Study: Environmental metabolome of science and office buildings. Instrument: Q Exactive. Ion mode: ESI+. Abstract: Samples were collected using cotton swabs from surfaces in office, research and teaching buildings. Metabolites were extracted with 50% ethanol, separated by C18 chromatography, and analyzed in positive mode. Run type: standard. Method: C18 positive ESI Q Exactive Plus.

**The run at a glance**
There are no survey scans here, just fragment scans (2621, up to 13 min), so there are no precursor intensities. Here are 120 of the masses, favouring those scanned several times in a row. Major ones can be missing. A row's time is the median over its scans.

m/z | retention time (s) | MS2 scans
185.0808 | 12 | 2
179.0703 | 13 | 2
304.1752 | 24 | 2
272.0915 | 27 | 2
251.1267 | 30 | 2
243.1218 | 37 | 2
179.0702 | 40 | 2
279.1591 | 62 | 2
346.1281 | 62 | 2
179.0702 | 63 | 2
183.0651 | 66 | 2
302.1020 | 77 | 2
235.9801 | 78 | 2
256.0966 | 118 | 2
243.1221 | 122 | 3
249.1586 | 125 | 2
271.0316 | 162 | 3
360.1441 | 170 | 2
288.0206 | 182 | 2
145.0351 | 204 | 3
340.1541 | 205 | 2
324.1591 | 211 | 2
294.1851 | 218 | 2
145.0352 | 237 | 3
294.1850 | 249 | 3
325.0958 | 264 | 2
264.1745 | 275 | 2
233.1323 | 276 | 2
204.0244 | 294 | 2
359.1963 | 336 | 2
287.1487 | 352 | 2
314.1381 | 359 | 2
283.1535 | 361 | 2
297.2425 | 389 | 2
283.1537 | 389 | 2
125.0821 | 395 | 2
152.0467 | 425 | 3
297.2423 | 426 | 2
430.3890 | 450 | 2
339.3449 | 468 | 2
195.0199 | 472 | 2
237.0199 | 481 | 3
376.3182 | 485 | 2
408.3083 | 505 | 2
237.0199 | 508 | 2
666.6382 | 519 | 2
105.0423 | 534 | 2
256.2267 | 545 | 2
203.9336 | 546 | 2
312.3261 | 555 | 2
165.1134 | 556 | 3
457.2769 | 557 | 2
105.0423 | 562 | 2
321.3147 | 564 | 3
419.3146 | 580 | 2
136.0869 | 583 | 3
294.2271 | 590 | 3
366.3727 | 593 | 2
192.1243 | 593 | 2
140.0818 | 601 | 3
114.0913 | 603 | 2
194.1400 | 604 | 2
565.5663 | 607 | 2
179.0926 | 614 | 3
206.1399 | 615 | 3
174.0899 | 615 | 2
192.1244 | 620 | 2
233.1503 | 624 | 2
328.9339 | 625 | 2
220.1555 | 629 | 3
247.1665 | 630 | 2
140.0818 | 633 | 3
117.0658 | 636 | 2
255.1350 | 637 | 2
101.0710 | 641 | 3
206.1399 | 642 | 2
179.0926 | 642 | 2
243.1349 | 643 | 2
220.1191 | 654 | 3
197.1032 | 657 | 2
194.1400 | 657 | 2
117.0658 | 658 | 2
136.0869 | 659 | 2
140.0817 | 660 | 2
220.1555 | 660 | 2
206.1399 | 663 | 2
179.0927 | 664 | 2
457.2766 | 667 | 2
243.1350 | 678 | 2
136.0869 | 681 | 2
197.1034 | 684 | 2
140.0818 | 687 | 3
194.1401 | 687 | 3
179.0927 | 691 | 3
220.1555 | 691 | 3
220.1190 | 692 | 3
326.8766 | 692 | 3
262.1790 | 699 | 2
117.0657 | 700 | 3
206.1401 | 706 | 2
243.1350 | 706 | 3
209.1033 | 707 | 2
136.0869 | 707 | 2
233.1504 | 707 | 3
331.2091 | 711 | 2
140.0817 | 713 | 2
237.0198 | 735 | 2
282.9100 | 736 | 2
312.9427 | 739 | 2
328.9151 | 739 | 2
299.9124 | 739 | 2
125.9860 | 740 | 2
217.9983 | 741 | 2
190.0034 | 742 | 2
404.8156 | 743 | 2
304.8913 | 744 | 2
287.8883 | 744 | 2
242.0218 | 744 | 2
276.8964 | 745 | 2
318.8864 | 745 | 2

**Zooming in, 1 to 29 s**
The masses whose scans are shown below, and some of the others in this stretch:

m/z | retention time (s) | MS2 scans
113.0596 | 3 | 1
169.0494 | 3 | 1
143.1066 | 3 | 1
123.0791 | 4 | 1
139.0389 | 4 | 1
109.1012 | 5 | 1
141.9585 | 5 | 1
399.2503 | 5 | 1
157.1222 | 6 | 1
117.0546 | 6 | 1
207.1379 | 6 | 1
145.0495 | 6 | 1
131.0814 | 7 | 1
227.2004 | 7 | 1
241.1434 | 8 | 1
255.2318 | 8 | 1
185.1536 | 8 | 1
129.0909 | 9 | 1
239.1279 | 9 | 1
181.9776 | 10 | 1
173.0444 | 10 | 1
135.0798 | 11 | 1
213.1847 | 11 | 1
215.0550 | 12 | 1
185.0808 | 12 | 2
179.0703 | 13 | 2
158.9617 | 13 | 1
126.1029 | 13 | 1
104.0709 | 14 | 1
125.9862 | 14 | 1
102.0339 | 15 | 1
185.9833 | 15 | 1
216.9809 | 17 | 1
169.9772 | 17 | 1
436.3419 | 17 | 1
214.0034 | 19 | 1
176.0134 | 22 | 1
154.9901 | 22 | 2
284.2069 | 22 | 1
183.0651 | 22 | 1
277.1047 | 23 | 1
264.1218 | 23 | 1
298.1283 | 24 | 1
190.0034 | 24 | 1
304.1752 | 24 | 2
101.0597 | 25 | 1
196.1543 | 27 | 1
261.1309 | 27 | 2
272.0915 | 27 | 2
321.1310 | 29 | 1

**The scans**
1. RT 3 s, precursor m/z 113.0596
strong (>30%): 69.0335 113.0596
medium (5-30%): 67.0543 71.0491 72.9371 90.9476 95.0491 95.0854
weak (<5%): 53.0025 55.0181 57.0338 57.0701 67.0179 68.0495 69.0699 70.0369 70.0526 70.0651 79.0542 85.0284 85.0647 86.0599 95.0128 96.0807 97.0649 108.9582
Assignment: The ion is C6H9O2+. (p = 1.00).
Chance of each structure for C6H10O3 [M+H-H2O]+: (Hydroxyethyl)methacrylate, C=C(C)C(=O)OCCO, p=14%; not listed, p=86%
Peak formulas, by exact mass: 57.0338 C3H5O+; 67.0543 C5H7+; 69.0335 C4H5O+; 69.0699 C5H9+; 71.0491 C4H7O+; 85.0284 C4H5O2+; 85.0647 C5H9O+; 95.0491 C6H7O+; 113.0596 precursor

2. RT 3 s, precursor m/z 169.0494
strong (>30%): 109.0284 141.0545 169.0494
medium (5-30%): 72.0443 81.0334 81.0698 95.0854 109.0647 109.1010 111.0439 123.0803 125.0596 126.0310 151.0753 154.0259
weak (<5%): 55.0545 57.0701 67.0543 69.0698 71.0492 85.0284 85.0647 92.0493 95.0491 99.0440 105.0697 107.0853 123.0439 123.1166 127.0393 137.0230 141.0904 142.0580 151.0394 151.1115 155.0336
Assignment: Likely formula C8H8O4 ([M+H]+, ion C8H9O4+). (p = 0.80).
Peak formulas, by exact mass: 67.0543 C5H7+; 81.0334 C5H5O+; 81.0698 C6H9+; 109.0284 C6H5O2+; 111.0439 C6H7O2+; 123.0439 C7H7O2+; 125.0596 C7H9O2+; 126.0310 C6H6O3+•; 141.0545 C7H9O3+; 169.0494 precursor

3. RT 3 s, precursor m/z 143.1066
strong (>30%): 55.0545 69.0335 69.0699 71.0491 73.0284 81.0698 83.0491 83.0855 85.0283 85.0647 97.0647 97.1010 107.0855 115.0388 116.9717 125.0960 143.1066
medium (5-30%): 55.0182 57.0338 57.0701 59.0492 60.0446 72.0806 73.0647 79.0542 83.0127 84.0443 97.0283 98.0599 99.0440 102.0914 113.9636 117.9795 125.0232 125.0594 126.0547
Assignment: The ion is C8H15O2+. (p = 1.00).
Peak formulas, by exact mass: 55.0182 C3H3O+; 55.0545 C4H7+; 57.0338 C3H5O+; 57.0701 C4H9+; 59.0492 C3H7O+; 69.0335 C4H5O+; 69.0699 C5H9+; 71.0491 C4H7O+; 73.0284 C3H5O2+; 73.0647 C4H9O+; 79.0542 C6H7+; 81.0698 C6H9+; 83.0491 C5H7O+; 83.0855 C6H11+; 85.0283 C4H5O2+; 85.0647 C5H9O+; 97.0647 C6H9O+; 97.1010 C7H13+; 99.0440 C5H7O2+; 107.0855 C8H11+; 125.0960 C8H13O+; 143.1066 precursor

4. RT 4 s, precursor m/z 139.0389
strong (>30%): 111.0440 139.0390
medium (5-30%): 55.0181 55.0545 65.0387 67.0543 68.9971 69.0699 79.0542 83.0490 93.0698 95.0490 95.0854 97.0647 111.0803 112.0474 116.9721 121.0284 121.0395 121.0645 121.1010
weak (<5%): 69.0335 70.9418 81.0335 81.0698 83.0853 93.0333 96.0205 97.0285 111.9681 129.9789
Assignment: Likely formula C7H6O3 ([M+H]+, ion C7H7O3+). (p = 0.94).
Chance of each structure for C7H6O3 [M+H]+: COC1=CC(=O)C=CC1=O, p=13%; 4-methoxycyclohexa-3,5-diene-1,2-dione, COC1=CC(=O)C(=O)C=C1, p=9%; 3-methoxy-[1,2]benzoquinone, COC1=CC=CC(=O)C1=O, p=7%; 2-hydroxy-5-methylcyclohexa-2,5-diene-1,4-dione, CC1=CC(=O)C(O)=CC1=O, p=5%; 4-(hydroxymethyl)cyclohexa-3,5-diene-1,2-dione, O=C1C=CC(CO)=CC1=O, p=4%; not listed, p=62%
Peak formulas, by exact mass: 55.0181 C3H3O+; 55.0545 C4H7+; 65.0387 C5H5+; 67.0543 C5H7+; 68.9971 C3HO2+; 69.0335 C4H5O+; 81.0335 C5H5O+; 83.0490 C5H7O+; 93.0333 C6H5O+; 95.0490 C6H7O+; 97.0285 C5H5O2+; 111.0440 C6H7O2+; 121.0284 C7H5O2+; 139.0390 precursor

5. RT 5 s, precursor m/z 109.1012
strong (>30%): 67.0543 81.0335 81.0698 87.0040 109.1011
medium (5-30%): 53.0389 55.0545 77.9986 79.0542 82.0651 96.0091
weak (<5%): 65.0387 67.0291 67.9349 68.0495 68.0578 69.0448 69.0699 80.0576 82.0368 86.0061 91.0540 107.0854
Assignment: The ion is C8H13+. (p = 1.00).
Peak formulas, by exact mass: 53.0389 C4H5+; 55.0545 C4H7+; 67.0543 C5H7+; 79.0542 C6H7+; 81.0698 C6H9+; 109.1011 precursor

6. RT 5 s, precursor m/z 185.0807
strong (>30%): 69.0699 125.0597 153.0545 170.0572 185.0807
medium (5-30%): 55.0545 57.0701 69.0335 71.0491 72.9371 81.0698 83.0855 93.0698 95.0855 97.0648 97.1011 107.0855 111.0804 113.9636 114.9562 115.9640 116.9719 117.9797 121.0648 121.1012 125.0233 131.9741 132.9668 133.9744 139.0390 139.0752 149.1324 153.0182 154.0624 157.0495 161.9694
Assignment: The ion is C9H13O4+. (p = 0.99).
Peak formulas, by exact mass: 55.0545 C4H7+; 57.0701 C4H9+; 69.0335 C4H5O+; 69.0699 C5H9+; 71.0491 C4H7O+; 81.0698 C6H9+; 83.0855 C6H11+; 93.0698 C7H9+; 95.0855 C7H11+; 97.0648 C6H9O+; 97.1011 C7H13+; 107.0855 C8H11+; 111.0804 C7H11O+; 121.0648 C8H9O+; 125.0233 C6H5O3+; 125.0597 C7H9O2+; 139.0390 C7H7O3+; 139.0752 C8H11O2+; 153.0545 C8H9O3+; 154.0624 C8H10O3+•; 157.0495 C7H9O4+; 170.0572 C8H10O4+•; 185.0807 precursor

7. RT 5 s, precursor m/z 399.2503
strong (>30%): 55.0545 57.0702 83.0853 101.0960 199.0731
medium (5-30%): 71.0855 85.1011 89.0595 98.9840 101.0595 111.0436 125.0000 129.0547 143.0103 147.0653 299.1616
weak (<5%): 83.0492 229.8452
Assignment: Tri(butoxyethyl)phosphate, CCCCOCCOP(=O)(OCCOCCCC)OCCOCCCC or a close isomer (C18H39O7P, [M+H]+). (p = 0.94). Likely class: Organic phosphoric acids and derivatives.
Chance of each structure for C18H39O7P [M+H]+: Tri(butoxyethyl)phosphate, CCCCOCCOP(=O)(OCCOCCCC)OCCOCCCC, p=47%; not listed, p=53%
Peak formulas, by exact mass: 55.0545 C4H7+; 57.0702 C4H9+; 71.0855 C5H11+; 83.0492 C5H7O+; 83.0853 C6H11+; 85.1011 C6H13+; 89.0595 C4H9O2+; 98.9840 H4O4P+; 101.0595 C5H9O2+; 101.0960 C6H13O+; 111.0436 C6H7O2+; 125.0000 C2H6O4P+; 129.0547 C6H9O3+; 143.0103 C2H8O5P+; 147.0653 C6H11O4+; 199.0731 C6H16O5P+; 299.1616 C12H28O6P+

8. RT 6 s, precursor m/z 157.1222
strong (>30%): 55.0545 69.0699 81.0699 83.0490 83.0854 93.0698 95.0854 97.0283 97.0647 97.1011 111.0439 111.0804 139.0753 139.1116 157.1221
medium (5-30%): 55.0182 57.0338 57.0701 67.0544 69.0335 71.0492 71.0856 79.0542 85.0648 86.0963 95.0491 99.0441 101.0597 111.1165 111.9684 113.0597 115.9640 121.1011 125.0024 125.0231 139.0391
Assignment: Likely formula C9H16O2 ([M+H]+, ion C9H17O2+). (p = 0.94). Likely class: Lactones.
Chance of each structure for C9H16O2 [M+H]+: Hept-trans-2-en-1-yl acetate, CCCCC=CCOC(C)=O, p=7%; hex-2-en-1-yl propanoate, CCCC=CCOC(=O)CC, p=6%; Delta-nonalactone, CCCCC1CCCC(=O)O1, p=4%; Allyl hexanoate, C=CCOC(=O)CCCCC, p=3%; not listed, p=80%
Peak formulas, by exact mass: 55.0182 C3H3O+; 55.0545 C4H7+; 57.0338 C3H5O+; 57.0701 C4H9+; 67.0544 C5H7+; 69.0335 C4H5O+; 69.0699 C5H9+; 71.0492 C4H7O+; 71.0856 C5H11+; 79.0542 C6H7+; 81.0699 C6H9+; 83.0490 C5H7O+; 83.0854 C6H11+; 85.0648 C5H9O+; 93.0698 C7H9+; 95.0491 C6H7O+; 95.0854 C7H11+; 97.0647 C6H9O+; 97.1011 C7H13+; 99.0441 C5H7O2+; 101.0597 C5H9O2+; 111.0804 C7H11O+; 111.1165 C8H15+; 113.0597 C6H9O2+; 121.1011 C9H13+; 139.1116 C9H15O+; 157.1221 precursor

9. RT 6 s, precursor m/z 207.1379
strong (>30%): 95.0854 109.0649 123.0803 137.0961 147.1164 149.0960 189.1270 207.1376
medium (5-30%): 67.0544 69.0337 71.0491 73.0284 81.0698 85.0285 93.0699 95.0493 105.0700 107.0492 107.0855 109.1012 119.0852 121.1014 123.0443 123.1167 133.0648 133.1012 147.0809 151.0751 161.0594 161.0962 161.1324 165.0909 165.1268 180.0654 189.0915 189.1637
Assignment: The ion is C13H19O2+. (p = 0.99).
Peak formulas, by exact mass: 67.0544 C5H7+; 69.0337 C4H5O+; 71.0491 C4H7O+; 73.0284 C3H5O2+; 81.0698 C6H9+; 85.0285 C4H5O2+; 93.0699 C7H9+; 95.0493 C6H7O+; 95.0854 C7H11+; 105.0700 C8H9+; 107.0492 C7H7O+; 107.0855 C8H11+; 109.0649 C7H9O+; 109.1012 C8H13+; 119.0852 C9H11+; 121.1014 C9H13+; 123.0443 C7H7O2+; 123.0803 C8H11O+; 123.1167 C9H15+; 133.0648 C9H9O+; 133.1012 C10H13+; 137.0961 C9H13O+; 147.0809 C10H11O+; 147.1164 C11H15+; 149.0960 C10H13O+; 151.0751 C9H11O2+; 161.0962 C11H13O+; 161.1324 C12H17+; 165.0909 C10H13O2+; 165.1268 C11H17O+; 189.1270 C13H17O+; 207.1376 precursor

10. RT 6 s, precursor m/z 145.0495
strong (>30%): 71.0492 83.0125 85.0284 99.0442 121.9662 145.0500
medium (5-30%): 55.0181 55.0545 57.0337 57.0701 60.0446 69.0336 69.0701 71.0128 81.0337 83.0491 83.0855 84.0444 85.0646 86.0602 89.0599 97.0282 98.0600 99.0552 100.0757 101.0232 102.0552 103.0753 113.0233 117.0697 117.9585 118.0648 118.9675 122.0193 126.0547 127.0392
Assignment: The ion is C6H9O4+. (p = 1.00).
Peak formulas, by exact mass: 55.0181 C3H3O+; 55.0545 C4H7+; 57.0337 C3H5O+; 57.0701 C4H9+; 69.0336 C4H5O+; 71.0128 C3H3O2+; 71.0492 C4H7O+; 81.0337 C5H5O+; 83.0125 C4H3O2+; 83.0491 C5H7O+; 85.0284 C4H5O2+; 89.0599 C4H9O2+; 97.0282 C5H5O2+; 99.0442 C5H7O2+; 101.0232 C4H5O3+; 113.0233 C5H5O3+; 127.0392 C6H7O3+; 145.0500 precursor

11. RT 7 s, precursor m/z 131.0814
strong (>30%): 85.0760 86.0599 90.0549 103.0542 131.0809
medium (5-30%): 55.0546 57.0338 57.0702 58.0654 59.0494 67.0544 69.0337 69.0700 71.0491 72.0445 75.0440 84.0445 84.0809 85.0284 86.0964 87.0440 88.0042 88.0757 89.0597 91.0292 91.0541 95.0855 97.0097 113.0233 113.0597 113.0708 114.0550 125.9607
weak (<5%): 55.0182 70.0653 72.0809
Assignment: The ion is C5H11N2O2+. (p = 1.00).
Peak formulas, by exact mass: 55.0182 C3H3O+; 55.0546 C4H7+; 57.0338 C3H5O+; 57.0702 C4H9+; 58.0654 C3H8N+; 59.0494 C3H7O+; 69.0337 C4H5O+; 71.0491 C4H7O+; 72.0445 C3H6NO+; 72.0809 C4H10N+; 75.0440 C3H7O2+; 84.0445 C4H6NO+; 85.0284 C4H5O2+; 85.0760 C4H9N2+; 86.0599 C4H8NO+; 87.0440 C4H7O2+; 88.0757 C4H10NO+; 89.0597 C4H9O2+; 90.0549 C3H8NO2+; 113.0708 C5H9N2O+; 114.0550 C5H8NO2+; 131.0809 precursor

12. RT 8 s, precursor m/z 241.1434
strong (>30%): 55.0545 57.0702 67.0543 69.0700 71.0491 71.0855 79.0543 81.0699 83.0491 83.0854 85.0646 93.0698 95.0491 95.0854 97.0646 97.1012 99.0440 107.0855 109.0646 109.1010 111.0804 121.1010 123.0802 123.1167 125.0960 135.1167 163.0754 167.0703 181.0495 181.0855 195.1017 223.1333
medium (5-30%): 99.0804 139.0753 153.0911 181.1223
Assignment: Likely formula C13H20O4 ([M+H]+, ion C13H21O4+). (p = 0.90).
Peak formulas, by exact mass: 55.0545 C4H7+; 57.0702 C4H9+; 67.0543 C5H7+; 69.0700 C5H9+; 71.0491 C4H7O+; 71.0855 C5H11+; 79.0543 C6H7+; 81.0699 C6H9+; 83.0491 C5H7O+; 83.0854 C6H11+; 85.0646 C5H9O+; 93.0698 C7H9+; 95.0491 C6H7O+; 95.0854 C7H11+; 97.0646 C6H9O+; 97.1012 C7H13+; 99.0440 C5H7O2+; 99.0804 C6H11O+; 107.0855 C8H11+; 109.0646 C7H9O+; 109.1010 C8H13+; 111.0804 C7H11O+; 121.1010 C9H13+; 123.0802 C8H11O+; 123.1167 C9H15+; 125.0960 C8H13O+; 135.1167 C10H15+; 139.0753 C8H11O2+; 153.0911 C9H13O2+; 163.0754 C10H11O2+; 167.0703 C9H11O3+; 181.0855 C10H13O3+; 181.1223 C11H17O2+; 195.1017 C11H15O3+; 223.1333 C13H19O3+

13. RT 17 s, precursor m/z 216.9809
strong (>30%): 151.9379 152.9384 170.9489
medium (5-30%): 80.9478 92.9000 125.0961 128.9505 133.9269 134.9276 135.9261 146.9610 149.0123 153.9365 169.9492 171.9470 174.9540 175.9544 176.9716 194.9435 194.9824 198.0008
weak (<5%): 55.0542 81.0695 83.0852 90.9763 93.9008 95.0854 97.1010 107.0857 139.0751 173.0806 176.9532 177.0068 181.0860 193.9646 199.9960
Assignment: Likely inorganic or metal-containing ion. (p = 0.80)

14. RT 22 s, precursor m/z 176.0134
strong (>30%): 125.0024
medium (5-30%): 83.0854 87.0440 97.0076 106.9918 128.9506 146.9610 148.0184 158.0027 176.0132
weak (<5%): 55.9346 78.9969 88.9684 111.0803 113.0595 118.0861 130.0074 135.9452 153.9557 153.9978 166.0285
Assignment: Mass differences fit H2O to 158.0027.

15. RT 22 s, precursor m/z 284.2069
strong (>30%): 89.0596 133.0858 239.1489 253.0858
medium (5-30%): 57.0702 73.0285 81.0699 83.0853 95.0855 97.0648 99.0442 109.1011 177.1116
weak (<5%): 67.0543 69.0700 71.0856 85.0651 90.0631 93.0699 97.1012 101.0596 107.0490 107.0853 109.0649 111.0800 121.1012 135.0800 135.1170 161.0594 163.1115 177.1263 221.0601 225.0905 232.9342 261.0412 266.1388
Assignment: Likely formula C12H26O6 ([M+NH4]+, ion C12H30NO6+). (p = 0.73).
Peak formulas, by exact mass: 57.0702 C4H9+; 67.0543 C5H7+; 73.0285 C3H5O2+; 81.0699 C6H9+; 83.0853 C6H11+; 89.0596 C4H9O2+; 95.0855 C7H11+; 97.0648 C6H9O+; 99.0442 C5H7O2+; 109.1011 C8H13+; 111.0800 C7H11O+; 133.0858 C6H13O3+; 239.1489 C10H23O6+

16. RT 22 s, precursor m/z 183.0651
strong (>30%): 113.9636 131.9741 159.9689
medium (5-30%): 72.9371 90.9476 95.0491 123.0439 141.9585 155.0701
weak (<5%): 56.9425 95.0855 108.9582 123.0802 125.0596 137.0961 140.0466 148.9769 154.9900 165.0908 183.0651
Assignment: Likely formula C9H10O4 ([M+H]+, ion C9H11O4+). Much of the strong signal is not assigned to this ion.

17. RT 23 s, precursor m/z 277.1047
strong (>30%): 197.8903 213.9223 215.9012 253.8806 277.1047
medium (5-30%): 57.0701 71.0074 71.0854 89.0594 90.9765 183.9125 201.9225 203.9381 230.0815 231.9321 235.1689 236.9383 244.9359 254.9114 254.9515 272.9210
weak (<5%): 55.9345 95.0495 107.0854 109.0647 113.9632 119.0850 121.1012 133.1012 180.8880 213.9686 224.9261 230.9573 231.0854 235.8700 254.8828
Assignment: By mass alone: 107.0854 C8H11+, 89.0594 C4H9O2+, 71.0854 C5H11+, 57.0701 C4H9+.

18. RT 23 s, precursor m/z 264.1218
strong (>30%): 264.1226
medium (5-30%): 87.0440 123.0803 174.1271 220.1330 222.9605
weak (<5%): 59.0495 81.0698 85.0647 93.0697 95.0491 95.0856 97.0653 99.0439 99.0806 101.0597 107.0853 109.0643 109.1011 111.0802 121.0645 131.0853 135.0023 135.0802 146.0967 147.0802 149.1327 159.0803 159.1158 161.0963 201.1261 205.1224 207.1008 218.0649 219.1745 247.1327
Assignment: Best ion formula, uncertain: C14H18NO4+. The call may need more than this one scan. (p = 0.66).
Peak formulas, by exact mass: 59.0495 C3H7O+; 81.0698 C6H9+; 85.0647 C5H9O+; 87.0440 C4H7O2+; 93.0697 C7H9+; 95.0491 C6H7O+; 95.0856 C7H11+; 97.0653 C6H9O+; 99.0439 C5H7O2+; 99.0806 C6H11O+; 101.0597 C5H9O2+; 107.0853 C8H11+; 109.0643 C7H9O+; 109.1011 C8H13+; 111.0802 C7H11O+; 121.0645 C8H9O+; 123.0803 C8H11O+; 131.0853 C10H11+; 135.0802 C9H11O+; 146.0967 C10H12N+; 147.0802 C10H11O+; 149.1327 C11H17+; 159.0803 C11H11O+; 159.1158 C12H15+; 161.0963 C11H13O+; 174.1271 C12H16N+; 205.1224 C13H17O2+; 207.1008 C12H15O3+; 220.1330 C13H18NO2+; 264.1226 precursor

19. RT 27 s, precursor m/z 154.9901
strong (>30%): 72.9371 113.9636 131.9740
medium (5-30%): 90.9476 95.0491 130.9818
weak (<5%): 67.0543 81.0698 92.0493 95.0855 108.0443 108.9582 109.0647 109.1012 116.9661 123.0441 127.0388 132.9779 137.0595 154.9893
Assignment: Likely inorganic or metal-containing ion. (p = 0.80)

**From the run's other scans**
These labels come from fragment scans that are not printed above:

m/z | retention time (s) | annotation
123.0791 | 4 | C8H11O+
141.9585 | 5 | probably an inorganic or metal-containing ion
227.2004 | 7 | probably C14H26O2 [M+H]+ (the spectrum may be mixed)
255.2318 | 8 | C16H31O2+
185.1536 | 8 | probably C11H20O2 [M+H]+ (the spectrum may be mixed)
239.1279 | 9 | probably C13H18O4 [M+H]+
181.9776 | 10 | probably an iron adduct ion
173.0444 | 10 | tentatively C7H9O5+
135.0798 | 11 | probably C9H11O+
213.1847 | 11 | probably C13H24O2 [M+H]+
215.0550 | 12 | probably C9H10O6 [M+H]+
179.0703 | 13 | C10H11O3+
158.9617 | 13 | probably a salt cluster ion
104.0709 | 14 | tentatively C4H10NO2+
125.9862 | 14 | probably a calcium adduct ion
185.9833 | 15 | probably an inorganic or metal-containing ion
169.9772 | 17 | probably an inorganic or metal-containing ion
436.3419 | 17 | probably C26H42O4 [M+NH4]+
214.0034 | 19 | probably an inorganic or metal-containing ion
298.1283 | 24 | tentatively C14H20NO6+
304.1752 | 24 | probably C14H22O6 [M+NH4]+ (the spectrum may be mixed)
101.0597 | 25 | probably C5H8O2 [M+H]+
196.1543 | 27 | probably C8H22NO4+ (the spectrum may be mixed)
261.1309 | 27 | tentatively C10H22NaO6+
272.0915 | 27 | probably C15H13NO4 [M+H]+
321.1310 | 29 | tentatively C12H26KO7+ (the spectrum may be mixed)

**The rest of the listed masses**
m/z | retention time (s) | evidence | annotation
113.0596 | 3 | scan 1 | C6H9O2+
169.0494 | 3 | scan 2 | probably C8H8O4 [M+H]+
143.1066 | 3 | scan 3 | C8H15O2+
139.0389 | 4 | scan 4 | probably C7H6O3 [M+H]+
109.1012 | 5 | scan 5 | C8H13+
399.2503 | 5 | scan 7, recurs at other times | Tri(butoxyethyl)phosphate or an isomer, C18H39O7P [M+H]+, usually a lab contaminant (perhaps background, or a peak's tail)
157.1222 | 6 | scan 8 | probably C9H16O2 [M+H]+
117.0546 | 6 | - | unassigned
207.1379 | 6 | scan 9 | C13H19O2+
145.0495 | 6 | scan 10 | C6H9O4+
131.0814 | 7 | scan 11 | C5H11N2O2+
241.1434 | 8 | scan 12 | probably C13H20O4 [M+H]+
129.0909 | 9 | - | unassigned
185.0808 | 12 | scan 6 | C9H13O4+
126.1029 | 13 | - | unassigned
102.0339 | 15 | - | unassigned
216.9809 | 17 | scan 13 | probably an inorganic or metal-containing ion
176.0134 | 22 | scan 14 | unassigned
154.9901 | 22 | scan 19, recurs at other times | probably an inorganic or metal-containing ion (perhaps background, or a peak's tail)
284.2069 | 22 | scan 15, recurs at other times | probably C12H26O6 [M+NH4]+ (perhaps background, or a peak's tail)
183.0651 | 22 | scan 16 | probably C9H10O4 [M+H]+ (the spectrum may be mixed)
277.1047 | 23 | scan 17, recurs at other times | unassigned (perhaps background, or a peak's tail)
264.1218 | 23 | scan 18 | tentatively C14H18NO4+
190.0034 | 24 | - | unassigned